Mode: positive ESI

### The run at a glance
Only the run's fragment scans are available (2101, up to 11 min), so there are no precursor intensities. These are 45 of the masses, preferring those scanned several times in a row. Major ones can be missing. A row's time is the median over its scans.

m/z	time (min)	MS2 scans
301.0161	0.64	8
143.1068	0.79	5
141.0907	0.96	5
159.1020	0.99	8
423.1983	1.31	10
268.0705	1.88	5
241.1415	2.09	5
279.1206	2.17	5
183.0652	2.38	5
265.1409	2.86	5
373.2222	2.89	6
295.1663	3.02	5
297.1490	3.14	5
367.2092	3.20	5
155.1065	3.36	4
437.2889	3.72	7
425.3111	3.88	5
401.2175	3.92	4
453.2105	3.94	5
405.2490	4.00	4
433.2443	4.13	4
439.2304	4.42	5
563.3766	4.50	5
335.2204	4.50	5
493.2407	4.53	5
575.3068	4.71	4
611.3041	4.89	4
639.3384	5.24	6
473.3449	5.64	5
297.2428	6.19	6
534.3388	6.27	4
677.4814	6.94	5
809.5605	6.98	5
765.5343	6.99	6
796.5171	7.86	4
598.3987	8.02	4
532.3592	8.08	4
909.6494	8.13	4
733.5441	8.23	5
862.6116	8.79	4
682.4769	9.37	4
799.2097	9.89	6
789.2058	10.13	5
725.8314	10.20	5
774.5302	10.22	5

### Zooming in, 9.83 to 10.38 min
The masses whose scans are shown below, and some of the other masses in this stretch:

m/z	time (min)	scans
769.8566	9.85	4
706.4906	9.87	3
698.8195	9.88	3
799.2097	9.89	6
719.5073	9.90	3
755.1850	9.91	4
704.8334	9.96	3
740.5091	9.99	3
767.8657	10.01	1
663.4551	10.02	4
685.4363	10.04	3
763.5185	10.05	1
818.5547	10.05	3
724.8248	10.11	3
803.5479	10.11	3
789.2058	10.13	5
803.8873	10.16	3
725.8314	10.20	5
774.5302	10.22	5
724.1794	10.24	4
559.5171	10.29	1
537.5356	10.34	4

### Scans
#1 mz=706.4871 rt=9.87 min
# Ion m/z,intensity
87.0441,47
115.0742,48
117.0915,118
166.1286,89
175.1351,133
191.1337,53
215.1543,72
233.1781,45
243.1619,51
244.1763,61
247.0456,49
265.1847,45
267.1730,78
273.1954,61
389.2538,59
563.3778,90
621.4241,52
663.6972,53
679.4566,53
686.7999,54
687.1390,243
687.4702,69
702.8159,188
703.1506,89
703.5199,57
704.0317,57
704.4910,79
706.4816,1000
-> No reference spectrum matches. Formula: undetermined. Fragments with one fitting formula: 117.0915 C6H13O2+, 87.0441 C4H7O2+.

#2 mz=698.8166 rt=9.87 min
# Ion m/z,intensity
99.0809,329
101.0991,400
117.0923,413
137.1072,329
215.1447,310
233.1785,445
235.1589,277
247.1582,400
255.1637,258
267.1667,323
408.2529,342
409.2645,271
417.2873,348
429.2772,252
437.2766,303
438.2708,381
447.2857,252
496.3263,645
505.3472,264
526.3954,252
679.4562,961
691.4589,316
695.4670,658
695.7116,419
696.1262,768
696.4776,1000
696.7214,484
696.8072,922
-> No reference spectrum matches. Formula: undetermined. Fragments with one fitting formula: 137.1072 C8H13N2+, 99.0809 C6H11O+.

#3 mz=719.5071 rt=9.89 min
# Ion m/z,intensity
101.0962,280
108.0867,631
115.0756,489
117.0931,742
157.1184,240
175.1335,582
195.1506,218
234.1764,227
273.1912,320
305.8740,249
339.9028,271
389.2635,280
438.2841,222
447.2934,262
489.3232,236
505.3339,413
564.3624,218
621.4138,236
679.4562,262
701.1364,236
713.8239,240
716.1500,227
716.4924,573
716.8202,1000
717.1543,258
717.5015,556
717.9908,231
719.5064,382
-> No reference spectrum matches. Formula: undetermined. Fragments with one fitting formula: 115.0756 C6H11O2+, 101.0962 C6H13O+.

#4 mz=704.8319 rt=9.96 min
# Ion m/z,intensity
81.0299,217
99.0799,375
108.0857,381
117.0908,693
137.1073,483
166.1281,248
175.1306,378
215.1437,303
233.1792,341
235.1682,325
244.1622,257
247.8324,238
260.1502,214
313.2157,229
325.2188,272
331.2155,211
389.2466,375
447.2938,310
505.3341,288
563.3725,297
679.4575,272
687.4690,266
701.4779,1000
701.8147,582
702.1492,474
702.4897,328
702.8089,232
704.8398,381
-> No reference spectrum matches. Formula: undetermined. Fragments with one fitting formula: 137.1073 C8H13N2+, 117.0908 C6H13O2+.

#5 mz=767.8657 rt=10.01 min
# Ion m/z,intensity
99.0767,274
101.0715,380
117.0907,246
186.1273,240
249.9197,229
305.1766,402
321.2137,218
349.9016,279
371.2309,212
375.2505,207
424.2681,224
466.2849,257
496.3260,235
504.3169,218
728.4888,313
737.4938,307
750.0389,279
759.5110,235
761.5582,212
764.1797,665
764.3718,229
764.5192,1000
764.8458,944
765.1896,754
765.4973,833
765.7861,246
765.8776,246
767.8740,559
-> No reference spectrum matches. Formula: undetermined. Fragments with one fitting formula: 117.0907 C6H13O2+, 101.0715 C4H9N2O+.

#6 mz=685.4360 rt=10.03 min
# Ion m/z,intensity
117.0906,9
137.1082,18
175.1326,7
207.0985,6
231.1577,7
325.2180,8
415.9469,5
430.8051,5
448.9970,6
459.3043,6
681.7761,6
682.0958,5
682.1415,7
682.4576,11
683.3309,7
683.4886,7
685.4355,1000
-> Ion formula C42H63NaO4P+; adduct and structure open. Another ion of the same compound would help confirm this.

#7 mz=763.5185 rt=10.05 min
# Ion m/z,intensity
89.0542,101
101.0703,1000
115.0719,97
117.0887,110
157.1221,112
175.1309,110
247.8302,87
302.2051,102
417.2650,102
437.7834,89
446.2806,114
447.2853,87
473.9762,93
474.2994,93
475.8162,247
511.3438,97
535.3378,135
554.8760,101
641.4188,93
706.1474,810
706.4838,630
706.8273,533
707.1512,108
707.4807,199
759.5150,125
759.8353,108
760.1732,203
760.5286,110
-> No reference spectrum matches. Formula: undetermined. Fragments with one fitting formula: 157.1221 C9H17O2+, 101.0703 C4H9N2O+.

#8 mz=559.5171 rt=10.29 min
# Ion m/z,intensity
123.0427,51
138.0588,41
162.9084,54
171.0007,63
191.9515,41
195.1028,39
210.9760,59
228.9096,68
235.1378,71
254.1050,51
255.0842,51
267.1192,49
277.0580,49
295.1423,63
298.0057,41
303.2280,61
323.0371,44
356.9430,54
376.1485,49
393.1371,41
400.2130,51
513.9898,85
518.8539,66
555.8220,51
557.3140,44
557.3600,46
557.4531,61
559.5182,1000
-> Best ion formula, uncertain: C34H68N2NaO2+. Another ion of the same compound would help confirm this.

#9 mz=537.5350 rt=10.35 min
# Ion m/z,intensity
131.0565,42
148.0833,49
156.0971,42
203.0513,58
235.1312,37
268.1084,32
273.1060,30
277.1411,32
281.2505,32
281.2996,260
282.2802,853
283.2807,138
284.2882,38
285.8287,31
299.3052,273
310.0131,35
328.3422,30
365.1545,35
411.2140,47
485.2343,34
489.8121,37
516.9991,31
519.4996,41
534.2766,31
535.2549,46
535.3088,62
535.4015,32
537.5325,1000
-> Best ion formula, uncertain: C34H69N2O2+. This scan alone may not settle the call.

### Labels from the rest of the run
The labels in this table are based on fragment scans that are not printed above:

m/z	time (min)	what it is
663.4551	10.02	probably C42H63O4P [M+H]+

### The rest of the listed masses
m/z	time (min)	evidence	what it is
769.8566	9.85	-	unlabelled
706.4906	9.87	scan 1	unlabelled
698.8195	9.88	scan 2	unlabelled
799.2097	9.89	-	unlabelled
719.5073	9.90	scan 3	unlabelled
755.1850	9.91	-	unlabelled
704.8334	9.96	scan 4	unlabelled
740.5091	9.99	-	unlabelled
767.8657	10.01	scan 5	unlabelled
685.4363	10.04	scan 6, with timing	probably [M+Na]+ of the molecule that gives 663.4551 (C42H63O4P)
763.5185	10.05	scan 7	unlabelled
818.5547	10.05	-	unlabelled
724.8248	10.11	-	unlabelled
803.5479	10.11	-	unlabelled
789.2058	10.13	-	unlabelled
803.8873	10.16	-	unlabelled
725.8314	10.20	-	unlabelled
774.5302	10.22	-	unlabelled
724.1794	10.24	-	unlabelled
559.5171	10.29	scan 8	tentatively C34H68N2NaO2+
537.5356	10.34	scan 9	tentatively C34H69N2O2+

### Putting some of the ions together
- At 10.02 min, 2 masses probably come from one molecule, C42H63O4P: 663.4551 [M+H]+ and 685.4363 [M+Na]+.